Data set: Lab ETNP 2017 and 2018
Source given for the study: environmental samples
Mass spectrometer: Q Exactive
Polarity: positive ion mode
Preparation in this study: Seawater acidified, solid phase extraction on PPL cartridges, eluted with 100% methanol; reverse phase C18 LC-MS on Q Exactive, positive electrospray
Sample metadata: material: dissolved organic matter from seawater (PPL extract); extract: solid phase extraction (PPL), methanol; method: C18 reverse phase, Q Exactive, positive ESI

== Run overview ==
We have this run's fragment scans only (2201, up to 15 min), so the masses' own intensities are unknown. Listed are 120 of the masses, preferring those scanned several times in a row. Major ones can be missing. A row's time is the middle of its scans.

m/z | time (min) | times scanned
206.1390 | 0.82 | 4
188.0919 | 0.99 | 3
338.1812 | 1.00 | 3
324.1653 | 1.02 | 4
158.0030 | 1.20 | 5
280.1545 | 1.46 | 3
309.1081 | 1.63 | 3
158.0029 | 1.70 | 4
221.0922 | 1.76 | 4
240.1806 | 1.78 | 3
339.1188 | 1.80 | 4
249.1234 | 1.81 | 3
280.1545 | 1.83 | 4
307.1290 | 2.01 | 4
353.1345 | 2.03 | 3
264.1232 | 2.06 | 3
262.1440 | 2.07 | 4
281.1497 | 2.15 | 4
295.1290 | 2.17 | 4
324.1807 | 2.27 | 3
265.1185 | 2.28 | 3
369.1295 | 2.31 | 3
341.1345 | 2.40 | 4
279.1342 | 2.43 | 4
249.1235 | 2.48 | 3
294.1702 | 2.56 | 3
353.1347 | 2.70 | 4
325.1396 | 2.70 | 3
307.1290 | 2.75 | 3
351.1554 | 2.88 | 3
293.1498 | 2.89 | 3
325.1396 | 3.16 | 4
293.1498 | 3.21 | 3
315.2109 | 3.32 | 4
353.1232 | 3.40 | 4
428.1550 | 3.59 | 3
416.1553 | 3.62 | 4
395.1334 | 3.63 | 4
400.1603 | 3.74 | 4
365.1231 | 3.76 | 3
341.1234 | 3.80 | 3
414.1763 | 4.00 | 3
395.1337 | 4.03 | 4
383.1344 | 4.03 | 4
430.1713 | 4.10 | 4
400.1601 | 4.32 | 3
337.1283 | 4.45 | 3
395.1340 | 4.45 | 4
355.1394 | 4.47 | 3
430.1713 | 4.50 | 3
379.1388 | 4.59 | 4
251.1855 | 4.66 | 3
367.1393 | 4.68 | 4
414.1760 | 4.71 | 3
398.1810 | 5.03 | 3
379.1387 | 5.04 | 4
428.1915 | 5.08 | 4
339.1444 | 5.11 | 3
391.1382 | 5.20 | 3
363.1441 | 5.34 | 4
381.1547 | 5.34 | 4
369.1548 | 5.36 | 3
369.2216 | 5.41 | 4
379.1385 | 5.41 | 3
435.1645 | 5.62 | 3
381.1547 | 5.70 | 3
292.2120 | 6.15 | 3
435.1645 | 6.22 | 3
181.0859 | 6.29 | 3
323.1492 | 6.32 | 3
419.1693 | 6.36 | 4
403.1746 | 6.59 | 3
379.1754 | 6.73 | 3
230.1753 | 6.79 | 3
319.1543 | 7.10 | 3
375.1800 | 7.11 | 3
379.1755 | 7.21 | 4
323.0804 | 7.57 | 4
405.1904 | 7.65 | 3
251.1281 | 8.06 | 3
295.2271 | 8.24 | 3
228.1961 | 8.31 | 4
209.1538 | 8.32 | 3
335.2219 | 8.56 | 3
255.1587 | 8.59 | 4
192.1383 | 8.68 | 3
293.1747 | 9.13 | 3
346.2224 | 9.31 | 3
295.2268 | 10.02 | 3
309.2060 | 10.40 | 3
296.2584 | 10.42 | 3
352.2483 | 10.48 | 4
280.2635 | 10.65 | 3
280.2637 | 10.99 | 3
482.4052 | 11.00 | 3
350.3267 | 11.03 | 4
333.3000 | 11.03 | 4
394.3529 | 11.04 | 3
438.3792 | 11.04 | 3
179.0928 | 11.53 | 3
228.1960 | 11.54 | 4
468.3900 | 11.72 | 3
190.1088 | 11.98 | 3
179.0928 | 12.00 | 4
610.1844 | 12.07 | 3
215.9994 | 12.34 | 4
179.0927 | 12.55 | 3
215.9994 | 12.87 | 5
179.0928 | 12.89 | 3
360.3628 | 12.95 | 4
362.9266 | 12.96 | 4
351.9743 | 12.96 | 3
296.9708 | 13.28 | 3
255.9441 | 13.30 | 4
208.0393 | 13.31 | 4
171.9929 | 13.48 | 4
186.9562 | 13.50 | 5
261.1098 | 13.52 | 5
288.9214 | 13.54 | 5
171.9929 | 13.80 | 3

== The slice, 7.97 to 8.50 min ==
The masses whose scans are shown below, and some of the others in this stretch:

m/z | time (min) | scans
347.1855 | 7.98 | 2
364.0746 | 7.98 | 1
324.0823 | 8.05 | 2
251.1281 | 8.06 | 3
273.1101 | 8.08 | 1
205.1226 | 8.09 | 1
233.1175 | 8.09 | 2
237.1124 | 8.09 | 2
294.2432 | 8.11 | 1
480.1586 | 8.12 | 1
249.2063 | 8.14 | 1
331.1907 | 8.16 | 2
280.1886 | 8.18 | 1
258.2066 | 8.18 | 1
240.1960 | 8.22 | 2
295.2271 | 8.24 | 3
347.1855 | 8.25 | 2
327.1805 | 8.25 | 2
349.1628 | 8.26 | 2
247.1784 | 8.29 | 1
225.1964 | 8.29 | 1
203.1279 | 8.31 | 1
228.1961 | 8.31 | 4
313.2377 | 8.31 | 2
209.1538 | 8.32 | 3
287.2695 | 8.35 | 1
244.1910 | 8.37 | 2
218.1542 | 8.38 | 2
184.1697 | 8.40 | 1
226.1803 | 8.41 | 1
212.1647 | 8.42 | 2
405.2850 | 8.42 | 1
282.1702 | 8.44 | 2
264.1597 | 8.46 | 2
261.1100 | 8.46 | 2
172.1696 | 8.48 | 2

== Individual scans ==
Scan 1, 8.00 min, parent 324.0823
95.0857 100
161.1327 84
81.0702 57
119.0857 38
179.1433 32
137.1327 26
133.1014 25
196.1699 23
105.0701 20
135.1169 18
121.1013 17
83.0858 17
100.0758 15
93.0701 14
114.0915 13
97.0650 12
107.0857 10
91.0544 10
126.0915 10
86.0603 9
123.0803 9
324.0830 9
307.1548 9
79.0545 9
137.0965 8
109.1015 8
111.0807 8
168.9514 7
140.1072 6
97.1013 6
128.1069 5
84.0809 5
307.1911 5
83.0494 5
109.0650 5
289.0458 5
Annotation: Formula candidates: C16H19ClNO2S+, score 0.84. The first would be C16H18ClNO2S as [M+H]+. Assuming C16H19ClNO2S+: assigned ions: 289.0458 C16H14ClOS+, 161.1327 C12H17+, 140.1072 C8H14NO+, 137.1327 C10H17+, 137.0965 C9H13O+, 135.1169 C10H15+, 133.1014 C10H13+, 128.1069 C7H14NO+, 126.0915 C7H12NO+, 123.0803 C8H11O+, 121.1013 C9H13+, 119.0857 C9H11+, 114.0915 C6H12NO+, 111.0807 C7H11O+, 109.1015 C8H13+, 109.0650 C7H9O+, 107.0857 C8H11+, 105.0701 C8H9+, 100.0758 C5H10NO+, 97.1013 C7H13+, 97.0650 C6H9O+, 95.0857 C7H11+, 93.0701 C7H9+, 91.0544 C7H7+, 86.0603 C4H8NO+, 84.0809 C5H10N+, 83.0858 C6H11+, 83.0494 C5H7O+, 81.0702 C6H9+, 79.0545 C6H7+.

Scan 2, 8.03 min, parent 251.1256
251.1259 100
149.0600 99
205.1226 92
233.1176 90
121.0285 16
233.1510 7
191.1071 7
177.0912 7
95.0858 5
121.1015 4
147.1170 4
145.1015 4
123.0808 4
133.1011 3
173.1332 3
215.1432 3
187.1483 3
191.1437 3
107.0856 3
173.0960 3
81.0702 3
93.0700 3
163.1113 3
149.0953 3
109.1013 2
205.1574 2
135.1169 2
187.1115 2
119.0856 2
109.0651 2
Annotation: C12H20NaO4+; most likely C12H20O4 as [M+Na]+. No structure assigned.

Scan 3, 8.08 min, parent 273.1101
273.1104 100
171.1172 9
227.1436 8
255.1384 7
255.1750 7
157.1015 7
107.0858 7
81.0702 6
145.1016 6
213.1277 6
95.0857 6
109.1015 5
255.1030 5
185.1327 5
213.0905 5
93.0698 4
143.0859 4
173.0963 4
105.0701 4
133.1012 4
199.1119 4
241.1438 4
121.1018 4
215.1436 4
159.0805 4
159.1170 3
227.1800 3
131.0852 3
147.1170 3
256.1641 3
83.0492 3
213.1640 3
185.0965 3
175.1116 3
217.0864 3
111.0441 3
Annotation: Elutes with scan 2, and the two masses fit one molecule, C12H20O4, as [M+Na]+ there and [M+2Na-H]+ here. From this scan alone: C14H18NaO4+; most likely C14H18O4 as [M+Na]+. No structure assigned. Confidence 0.82.
Assigned peaks:
81.0702 = C6H9+ loss of C8H9NaO4
83.0492 = C5H7O+ loss of C9H11NaO3
93.0698 = C7H9+ loss of C7H9NaO4
95.0857 = C7H11+ loss of C7H7NaO4
105.0701 = C8H9+ loss of C6H9NaO4
107.0858 = C8H11+ loss of C6H7NaO4
109.1015 = C8H13+ loss of C6H5NaO4
111.0441 = C6H7O2+ loss of C8H11NaO2
121.1018 = C9H13+ loss of C5H5NaO4
131.0852 = C10H11+ loss of C4H7NaO4
133.1012 = C10H13+ loss of C4H5NaO4
143.0859 = C11H11+ loss of C3H7NaO4
145.1016 = C11H13+ loss of C3H5NaO4
147.1170 = C11H15+ loss of C3H3NaO4
157.1015 = C12H13+ loss of C2H5NaO4
159.0805 = C11H11O+ loss of C3H7NaO3
159.1170 = C12H15+ loss of C2H3NaO4
171.1172 = C13H15+ loss of CH3NaO4
173.0963 = C12H13O+ loss of C2H5NaO3
175.1116 = C12H15O+ loss of C2H3NaO3
185.0965 = C13H13O+
199.1119 = C14H15O+
213.0905 = C14H13O2+
217.0864 = C13H13O3+
273.1104 = C14H18NaO4+ (precursor)

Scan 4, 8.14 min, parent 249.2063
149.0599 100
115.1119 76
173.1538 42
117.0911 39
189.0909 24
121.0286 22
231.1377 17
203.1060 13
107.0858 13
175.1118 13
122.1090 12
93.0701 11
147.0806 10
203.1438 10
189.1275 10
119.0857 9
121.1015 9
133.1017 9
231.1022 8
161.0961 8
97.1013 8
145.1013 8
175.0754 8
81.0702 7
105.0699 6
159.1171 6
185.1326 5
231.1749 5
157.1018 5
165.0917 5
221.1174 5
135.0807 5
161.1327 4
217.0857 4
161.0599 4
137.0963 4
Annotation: C13H29O4+; most likely C13H28O4 as [M+H]+. No structure assigned.

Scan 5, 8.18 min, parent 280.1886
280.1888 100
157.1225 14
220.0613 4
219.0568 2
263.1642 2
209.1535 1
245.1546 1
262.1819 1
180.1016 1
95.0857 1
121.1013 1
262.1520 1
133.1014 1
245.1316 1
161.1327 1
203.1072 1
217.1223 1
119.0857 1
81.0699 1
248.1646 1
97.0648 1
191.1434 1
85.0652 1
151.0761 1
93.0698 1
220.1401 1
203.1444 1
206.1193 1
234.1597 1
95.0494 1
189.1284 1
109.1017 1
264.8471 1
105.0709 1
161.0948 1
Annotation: C14H27NNaO3+; most likely C14H27NO3 as [M+Na]+. No structure assigned. Confidence 0.93. Likely class: Fatty Acyls. This ion alone may not settle the call.
Assigned peaks:
81.0699 = C6H9+ loss of C8H18NNaO3
85.0652 = C5H9O+ loss of C9H18NNaO2
93.0698 = C7H9+
95.0494 = C6H7O+
95.0857 = C7H11+ loss of C7H16NNaO3
97.0648 = C6H9O+ loss of C8H18NNaO2
119.0857 = C9H11+
121.1013 = C9H13+
133.1014 = C10H13+
151.0761 = C9H11O2+
157.1225 = C9H17O2+ loss of C5H10NNaO
161.1327 = C12H17+
189.1284 = C13H17O+
191.1434 = C13H19O+
209.1535 = C13H21O2+
280.1888 = C14H27NNaO3+ (precursor)

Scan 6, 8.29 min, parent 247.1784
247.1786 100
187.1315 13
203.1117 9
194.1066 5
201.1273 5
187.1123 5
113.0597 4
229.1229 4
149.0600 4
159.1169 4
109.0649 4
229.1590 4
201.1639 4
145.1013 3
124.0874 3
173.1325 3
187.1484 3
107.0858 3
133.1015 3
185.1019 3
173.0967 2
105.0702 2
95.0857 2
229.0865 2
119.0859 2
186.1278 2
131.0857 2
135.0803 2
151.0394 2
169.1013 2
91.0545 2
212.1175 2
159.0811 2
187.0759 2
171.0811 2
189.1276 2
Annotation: The ion is C13H24N2NaO+. This ion alone may not settle the call.

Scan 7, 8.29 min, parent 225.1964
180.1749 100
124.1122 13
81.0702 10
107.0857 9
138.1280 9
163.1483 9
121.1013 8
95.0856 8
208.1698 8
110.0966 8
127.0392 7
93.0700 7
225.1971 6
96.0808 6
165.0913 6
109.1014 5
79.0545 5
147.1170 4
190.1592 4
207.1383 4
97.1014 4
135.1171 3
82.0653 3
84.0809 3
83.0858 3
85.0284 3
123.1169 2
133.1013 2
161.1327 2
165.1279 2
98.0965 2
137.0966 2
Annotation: The ion is C13H25N2O+. Confidence 0.98.
Assigned peaks:
79.0545 = C6H7+ loss of C7H18N2O
81.0702 = C6H9+ loss of C7H16N2O
93.0700 = C7H9+ loss of C6H16N2O
95.0856 = C7H11+ loss of C6H14N2O
96.0808 = C6H10N+ loss of C7H15NO
107.0857 = C8H11+ loss of C5H14N2O
109.1014 = C8H13+ loss of C5H12N2O
110.0966 = C7H12N+ loss of C6H13NO
121.1013 = C9H13+ loss of C4H12N2O
124.1122 = C8H14N+ loss of C5H11NO
138.1280 = C9H16N+ loss of C4H9NO
147.1170 = C11H15+
163.1483 = C12H19+ loss of CH6N2O
180.1749 = C12H22N+ loss of CH3NO
190.1592 = C13H20N+ loss of H2O + NH3
208.1698 = C13H22NO+ loss of NH3
225.1971 = C13H25N2O+ (precursor)

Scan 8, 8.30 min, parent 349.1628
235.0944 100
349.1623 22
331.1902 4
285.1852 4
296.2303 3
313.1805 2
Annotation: Tentative composition C17H26NaO6+. Confidence 0.53.
Assigned peaks:
235.0944 = C11H16NaO4+ loss of C6H10O2
349.1623 = C17H26NaO6+ (precursor)

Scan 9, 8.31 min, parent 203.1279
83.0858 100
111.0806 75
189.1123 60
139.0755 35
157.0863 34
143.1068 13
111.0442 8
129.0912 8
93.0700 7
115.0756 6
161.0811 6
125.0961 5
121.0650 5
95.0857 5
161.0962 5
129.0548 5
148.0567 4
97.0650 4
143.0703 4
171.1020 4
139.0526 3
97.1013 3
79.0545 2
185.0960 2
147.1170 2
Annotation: C10H19O4+; most likely C10H18O4 as [M+H]+. No structure assigned. Confidence 0.98.
Possible structures for C10H18O4 [M+H]+ (probability):
8-ethoxy-8-oxooctanoic acid, CCOC(=O)CCCCCCC(=O)O 0.18
Dimethyl suberate, COC(=O)CCCCCCC(=O)OC 0.13
Sebacic acid, O=C(O)CCCCCCCCC(=O)O 0.09
COC(=O)CCCCCCCC(=O)O 0.08
other 0.52
Assigned peaks:
83.0858 = C6H11+ loss of C4H8O4
93.0700 = C7H9+
95.0857 = C7H11+ loss of C3H8O4
97.0650 = C6H9O+ loss of C4H10O3
111.0442 = C6H7O2+
111.0806 = C7H11O+ loss of C3H8O3
115.0756 = C6H11O2+ loss of C4H8O2
121.0650 = C8H9O+
125.0961 = C8H13O+ loss of C2H6O3
129.0548 = C6H9O3+ loss of C4H10O
129.0912 = C7H13O2+ loss of C3H6O2
139.0755 = C8H11O2+
143.0703 = C7H11O3+ loss of C3H8O
143.1068 = C8H15O2+ loss of C2H4O2
157.0863 = C8H13O3+ loss of C2H6O
161.0811 = C7H13O4+ loss of C3H6
189.1123 = C9H17O4+ loss of CH2

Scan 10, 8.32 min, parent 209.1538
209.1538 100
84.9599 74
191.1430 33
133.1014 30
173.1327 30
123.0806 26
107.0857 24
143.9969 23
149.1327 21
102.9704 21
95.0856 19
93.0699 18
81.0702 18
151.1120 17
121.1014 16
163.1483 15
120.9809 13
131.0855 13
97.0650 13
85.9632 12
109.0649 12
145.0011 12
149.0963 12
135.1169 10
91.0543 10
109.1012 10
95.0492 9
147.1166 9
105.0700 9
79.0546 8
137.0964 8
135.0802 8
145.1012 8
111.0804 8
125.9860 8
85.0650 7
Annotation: The ion is C13H21O2+. Confidence 1.00.
Assigned peaks:
79.0546 = C6H7+ loss of C7H14O2
81.0702 = C6H9+ loss of C7H12O2
85.0650 = C5H9O+ loss of C8H12O
91.0543 = C7H7+ loss of C6H14O2
93.0699 = C7H9+ loss of C6H12O2
95.0492 = C6H7O+ loss of C7H14O
95.0856 = C7H11+ loss of C6H10O2
97.0650 = C6H9O+ loss of C7H12O
105.0700 = C8H9+ loss of C5H12O2
107.0857 = C8H11+ loss of C5H10O2
109.0649 = C7H9O+ loss of C6H12O
109.1012 = C8H13+ loss of C5H8O2
111.0804 = C7H11O+ loss of C6H10O
121.1014 = C9H13+ loss of C4H8O2
123.0806 = C8H11O+ loss of C5H10O
131.0855 = C10H11+
133.1014 = C10H13+ loss of C3H8O2
135.0802 = C9H11O+ loss of C4H10O
135.1169 = C10H15+ loss of C3H6O2
137.0964 = C9H13O+ loss of C4H8O
145.1012 = C11H13+
147.1166 = C11H15+ loss of C2H6O2
149.0963 = C10H13O+ loss of C3H8O
149.1327 = C11H17+ loss of C2H4O2
151.1120 = C10H15O+ loss of C3H6O
163.1483 = C12H19+ loss of CH2O2
173.1327 = C13H17+ loss of 2 H2O
191.1430 = C13H19O+ loss of H2O
209.1538 = C13H21O2+ (precursor)

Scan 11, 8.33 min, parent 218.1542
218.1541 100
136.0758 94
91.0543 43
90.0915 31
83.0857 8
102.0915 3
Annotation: Likely N-Cyclohexyl-2-phenylacetamide, O=C(Cc1ccccc1)NC1CCCCC1 (C14H19NO, [M+H]+). Confidence 0.74.
Possible structures for C14H19NO [M+H]+ (probability):
N-Cyclohexyl-2-phenylacetamide, O=C(Cc1ccccc1)NC1CCCCC1 0.74
other 0.26
Assigned peaks:
83.0857 = C6H11+ loss of C8H9NO
90.0915 = C4H12NO+ loss of C10H8
91.0543 = C7H7+ benzyl/tropylium
136.0758 = C8H10NO+ loss of C6H10
218.1541 = C14H20NO+ (precursor)

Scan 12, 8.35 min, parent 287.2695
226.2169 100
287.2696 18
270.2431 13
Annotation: C16H35N2O2+; most likely C16H34N2O2 as [M+H]+. No structure assigned. Confidence 0.99.
Possible structures for C16H34N2O2 [M+H]+ (probability):
N-[2-(2-hydroxyethylamino)ethyl]dodecanamide, CCCCCCCCCCCC(=O)NCCNCCO 0.23
other 0.77
Assigned peaks:
226.2169 = C14H28NO+ loss of C2H7NO
270.2431 = C16H32NO2+ loss of NH3
287.2696 = C16H35N2O2+ (precursor)

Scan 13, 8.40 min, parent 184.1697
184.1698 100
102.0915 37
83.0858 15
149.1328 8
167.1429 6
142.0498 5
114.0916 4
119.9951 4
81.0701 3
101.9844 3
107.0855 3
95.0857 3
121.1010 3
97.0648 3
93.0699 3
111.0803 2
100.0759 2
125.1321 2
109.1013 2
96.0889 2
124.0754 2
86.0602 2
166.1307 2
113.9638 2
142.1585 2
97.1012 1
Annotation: C11H22NO+; most likely C11H21NO as [M+H]+. No structure assigned. Confidence 0.85.
Assigned peaks:
81.0701 = C6H9+ loss of C5H13NO
83.0858 = C6H11+ loss of C5H11NO
86.0602 = C4H8NO+ loss of C7H14
93.0699 = C7H9+
95.0857 = C7H11+ loss of C4H11NO
97.0648 = C6H9O+ loss of C5H13N
100.0759 = C5H10NO+ loss of C6H12
102.0915 = C5H12NO+ loss of C6H10
107.0855 = C8H11+
109.1013 = C8H13+ loss of C3H9NO
111.0803 = C7H11O+ loss of C4H11N
114.0916 = C6H12NO+ loss of C5H10
121.1010 = C9H13+
125.1321 = C9H17+ loss of C2H5NO
142.1585 = C9H20N+ loss of C2H2O
149.1328 = C11H17+ loss of H2O + NH3
167.1429 = C11H19O+ loss of NH3
184.1698 = C11H22NO+ (precursor)

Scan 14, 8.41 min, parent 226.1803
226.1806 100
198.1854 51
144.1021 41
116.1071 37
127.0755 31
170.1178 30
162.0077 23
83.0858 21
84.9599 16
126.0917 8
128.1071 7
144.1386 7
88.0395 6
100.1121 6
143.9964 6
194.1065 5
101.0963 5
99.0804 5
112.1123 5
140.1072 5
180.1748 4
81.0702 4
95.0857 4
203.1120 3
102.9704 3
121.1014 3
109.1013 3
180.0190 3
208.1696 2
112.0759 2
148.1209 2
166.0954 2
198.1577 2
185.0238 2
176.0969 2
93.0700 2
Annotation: C13H24NO2+; most likely C13H23NO2 as [M+H]+. No structure assigned. Confidence 0.85.
Assigned peaks:
81.0702 = C6H9+ loss of C7H15NO2
83.0858 = C6H11+ loss of C7H13NO2
88.0395 = C3H6NO2+ loss of C10H18
95.0857 = C7H11+ loss of C6H13NO2
99.0804 = C6H11O+ loss of C7H13NO
100.1121 = C6H14N+ loss of C7H10O2
101.0963 = C6H13O+ loss of C7H11NO
109.1013 = C8H13+ loss of C5H11NO2
112.0759 = C6H10NO+ loss of C7H14O
112.1123 = C7H14N+ loss of C6H10O2
116.1071 = C6H14NO+ loss of C7H10O
121.1014 = C9H13+ loss of C4H11NO2
126.0917 = C7H12NO+ loss of C6H12O
127.0755 = C7H11O2+ loss of C6H13N
128.1071 = C7H14NO+ loss of C6H10O
140.1072 = C8H14NO+ loss of C5H10O
144.1021 = C7H14NO2+ loss of C6H10
144.1386 = C8H18NO+ loss of C5H6O
170.1178 = C9H16NO2+ loss of C4H8
180.1748 = C12H22N+ loss of CH2O2
198.1854 = C12H24NO+ loss of CO
208.1696 = C13H22NO+ loss of H2O
226.1806 = C13H24NO2+ (precursor)

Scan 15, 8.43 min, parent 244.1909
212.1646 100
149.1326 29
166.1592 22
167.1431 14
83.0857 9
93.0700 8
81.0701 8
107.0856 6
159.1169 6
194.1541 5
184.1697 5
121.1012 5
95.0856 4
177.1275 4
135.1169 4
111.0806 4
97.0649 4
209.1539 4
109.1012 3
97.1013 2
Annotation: C13H26NO3+; most likely C13H25NO3 as [M+H]+. No structure assigned. Confidence 1.00.
Assigned peaks:
81.0701 = C6H9+ loss of C7H17NO3
83.0857 = C6H11+ loss of C7H15NO3
93.0700 = C7H9+
95.0856 = C7H11+ loss of C6H15NO3
107.0856 = C8H11+
111.0806 = C7H11O+ loss of C6H15NO2
121.1012 = C9H13+
135.1169 = C10H15+
149.1326 = C11H17+
159.1169 = C12H15+
166.1592 = C11H20N+ loss of C2H6O3
167.1431 = C11H19O+ loss of C2H7NO2
177.1275 = C12H17O+
184.1697 = C11H22NO+ loss of C2H4O2
194.1541 = C12H20NO+
212.1646 = C12H22NO2+ loss of CH4O

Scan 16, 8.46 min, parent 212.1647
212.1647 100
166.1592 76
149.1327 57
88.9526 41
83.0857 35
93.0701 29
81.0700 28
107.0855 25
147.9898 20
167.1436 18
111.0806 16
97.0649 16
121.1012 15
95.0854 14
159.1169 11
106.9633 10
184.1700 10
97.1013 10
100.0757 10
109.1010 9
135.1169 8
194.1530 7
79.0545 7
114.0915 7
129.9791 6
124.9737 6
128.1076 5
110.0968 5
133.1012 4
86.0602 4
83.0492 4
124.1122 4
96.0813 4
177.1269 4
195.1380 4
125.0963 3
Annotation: The ion is C12H22NO2+. Confidence 1.00.
Possible structures (probability):
azacyclotridecane-2,13-dione, O=C1CCCCCCCCCCC(=O)N1 as [M+H]+ 0.16
12-amino-12-oxododecanoic acid, NC(=O)CCCCCCCCCCC(=O)O as [M+H-H2O]+ (in silico) 0.09
other 0.75
Assigned peaks:
79.0545 = C6H7+ loss of C6H15NO2
81.0700 = C6H9+ loss of C6H13NO2
83.0492 = C5H7O+ loss of C7H15NO
83.0857 = C6H11+ loss of C6H11NO2
86.0602 = C4H8NO+ loss of C8H14O
93.0701 = C7H9+ loss of C5H13NO2
95.0854 = C7H11+ loss of C5H11NO2
96.0813 = C6H10N+ loss of C6H12O2
97.0649 = C6H9O+ loss of C6H13NO
97.1013 = C7H13+ loss of C5H9NO2
100.0757 = C5H10NO+ loss of C7H12O
107.0855 = C8H11+ loss of C4H11NO2
109.1010 = C8H13+ loss of C4H9NO2
110.0968 = C7H12N+ loss of C5H10O2
111.0806 = C7H11O+ loss of C5H11NO
114.0915 = C6H12NO+ loss of C6H10O
121.1012 = C9H13+ loss of C3H9NO2
124.1122 = C8H14N+ loss of C4H8O2
125.0963 = C8H13O+ loss of C4H9NO
128.1076 = C7H14NO+ loss of C5H8O
133.1012 = C10H13+
135.1169 = C10H15+ loss of C2H7NO2
149.1327 = C11H17+ loss of CH5NO2
159.1169 = C12H15+ loss of 2 H2O + NH3
166.1592 = C11H20N+ loss of CH2O2
167.1436 = C11H19O+ loss of CH3NO
177.1269 = C12H17O+ loss of H2O + NH3
184.1700 = C11H22NO+ loss of CO
195.1380 = C12H19O2+ loss of NH3
212.1647 = C12H22NO2+ (precursor)

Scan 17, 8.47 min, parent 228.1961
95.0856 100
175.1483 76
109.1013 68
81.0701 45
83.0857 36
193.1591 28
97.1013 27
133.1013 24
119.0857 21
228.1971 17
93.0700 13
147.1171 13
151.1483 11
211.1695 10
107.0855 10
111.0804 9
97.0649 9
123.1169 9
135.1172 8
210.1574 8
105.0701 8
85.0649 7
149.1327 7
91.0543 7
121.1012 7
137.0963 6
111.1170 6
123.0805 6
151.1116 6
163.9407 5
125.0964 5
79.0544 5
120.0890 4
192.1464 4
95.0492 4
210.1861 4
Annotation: The ion is C13H26NO2+. Confidence 1.00. Likely class: Fatty Acyls.
Assigned peaks:
79.0544 = C6H7+
81.0701 = C6H9+ loss of C7H17NO2
83.0857 = C6H11+ loss of C7H15NO2
85.0649 = C5H9O+ loss of C8H17NO
91.0543 = C7H7+
93.0700 = C7H9+
95.0856 = C7H11+ loss of C6H15NO2
97.0649 = C6H9O+ loss of C7H17NO
97.1013 = C7H13+ loss of C6H13NO2
105.0701 = C8H9+
107.0855 = C8H11+
109.1013 = C8H13+ loss of C5H13NO2
111.0804 = C7H11O+ loss of C6H15NO
111.1170 = C8H15+ loss of C5H11NO2
119.0857 = C9H11+
121.1012 = C9H13+
123.0805 = C8H11O+
123.1169 = C9H15+ loss of C4H11NO2
125.0964 = C8H13O+ loss of C5H13NO
133.1013 = C10H13+
135.1172 = C10H15+
147.1171 = C11H15+
149.1327 = C11H17+
151.1116 = C10H15O+
151.1483 = C11H19+ loss of C2H7NO2
175.1483 = C13H19+ loss of 2 H2O + NH3
193.1591 = C13H21O+ loss of H2O + NH3
211.1695 = C13H23O2+ loss of NH3
228.1971 = C13H26NO2+ (precursor)

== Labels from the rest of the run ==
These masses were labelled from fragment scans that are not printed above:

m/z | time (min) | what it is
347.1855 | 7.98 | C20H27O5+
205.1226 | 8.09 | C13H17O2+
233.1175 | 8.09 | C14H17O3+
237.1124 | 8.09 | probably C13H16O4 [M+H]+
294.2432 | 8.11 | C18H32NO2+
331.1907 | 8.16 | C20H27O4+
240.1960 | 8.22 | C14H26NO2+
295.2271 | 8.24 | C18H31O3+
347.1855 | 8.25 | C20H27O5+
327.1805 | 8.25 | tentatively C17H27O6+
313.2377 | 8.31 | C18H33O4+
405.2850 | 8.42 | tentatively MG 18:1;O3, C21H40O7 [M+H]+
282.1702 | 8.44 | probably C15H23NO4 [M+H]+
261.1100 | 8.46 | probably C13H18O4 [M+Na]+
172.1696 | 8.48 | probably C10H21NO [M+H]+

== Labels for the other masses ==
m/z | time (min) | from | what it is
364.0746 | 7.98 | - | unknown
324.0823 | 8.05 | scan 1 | unknown
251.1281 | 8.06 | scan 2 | probably C12H20O4 [M+Na]+
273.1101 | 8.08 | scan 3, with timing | probably C14H18O4 [M+Na]+, though it may just be [M+2Na-H]+ of the molecule that gives 251.1281 (C12H20O4)
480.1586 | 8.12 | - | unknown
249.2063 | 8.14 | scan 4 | probably C13H28O4 [M+H]+
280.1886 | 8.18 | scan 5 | probably C14H27NO3 [M+Na]+
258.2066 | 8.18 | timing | probably [M+H]+ of the molecule that gives 280.1886 (C14H27NO3)
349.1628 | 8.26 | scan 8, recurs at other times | tentatively C17H26NaO6+ (perhaps background, or a peak's tail)
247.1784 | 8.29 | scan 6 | probably C13H24N2NaO+
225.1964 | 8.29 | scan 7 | C13H25N2O+
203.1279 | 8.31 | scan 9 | probably C10H18O4 [M+H]+
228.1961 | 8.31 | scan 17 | C13H26NO2+
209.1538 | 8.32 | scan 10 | C13H21O2+
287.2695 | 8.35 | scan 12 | probably C16H34N2O2 [M+H]+
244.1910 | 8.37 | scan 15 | probably C13H25NO3 [M+H]+
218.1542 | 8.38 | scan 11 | likely N-Cyclohexyl-2-phenylacetamide, C14H19NO [M+H]+
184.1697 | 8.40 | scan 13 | probably C11H21NO [M+H]+
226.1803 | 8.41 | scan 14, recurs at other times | probably C13H23NO2 [M+H]+ (perhaps background, or a peak's tail)
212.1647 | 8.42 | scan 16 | C12H22NO2+
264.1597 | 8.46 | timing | probably [M+H-H2O]+ of the molecule that gives 282.1702 (C15H23NO4)

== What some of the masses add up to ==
- At 8.18 min, 2 masses probably come from one molecule, C14H27NO3: 280.1886 [M+Na]+ and 258.2066 [M+H]+.
- At 8.44 min, 2 masses probably come from one molecule, C15H23NO4: 282.1702 [M+H]+ and 264.1597 [M+H-H2O]+.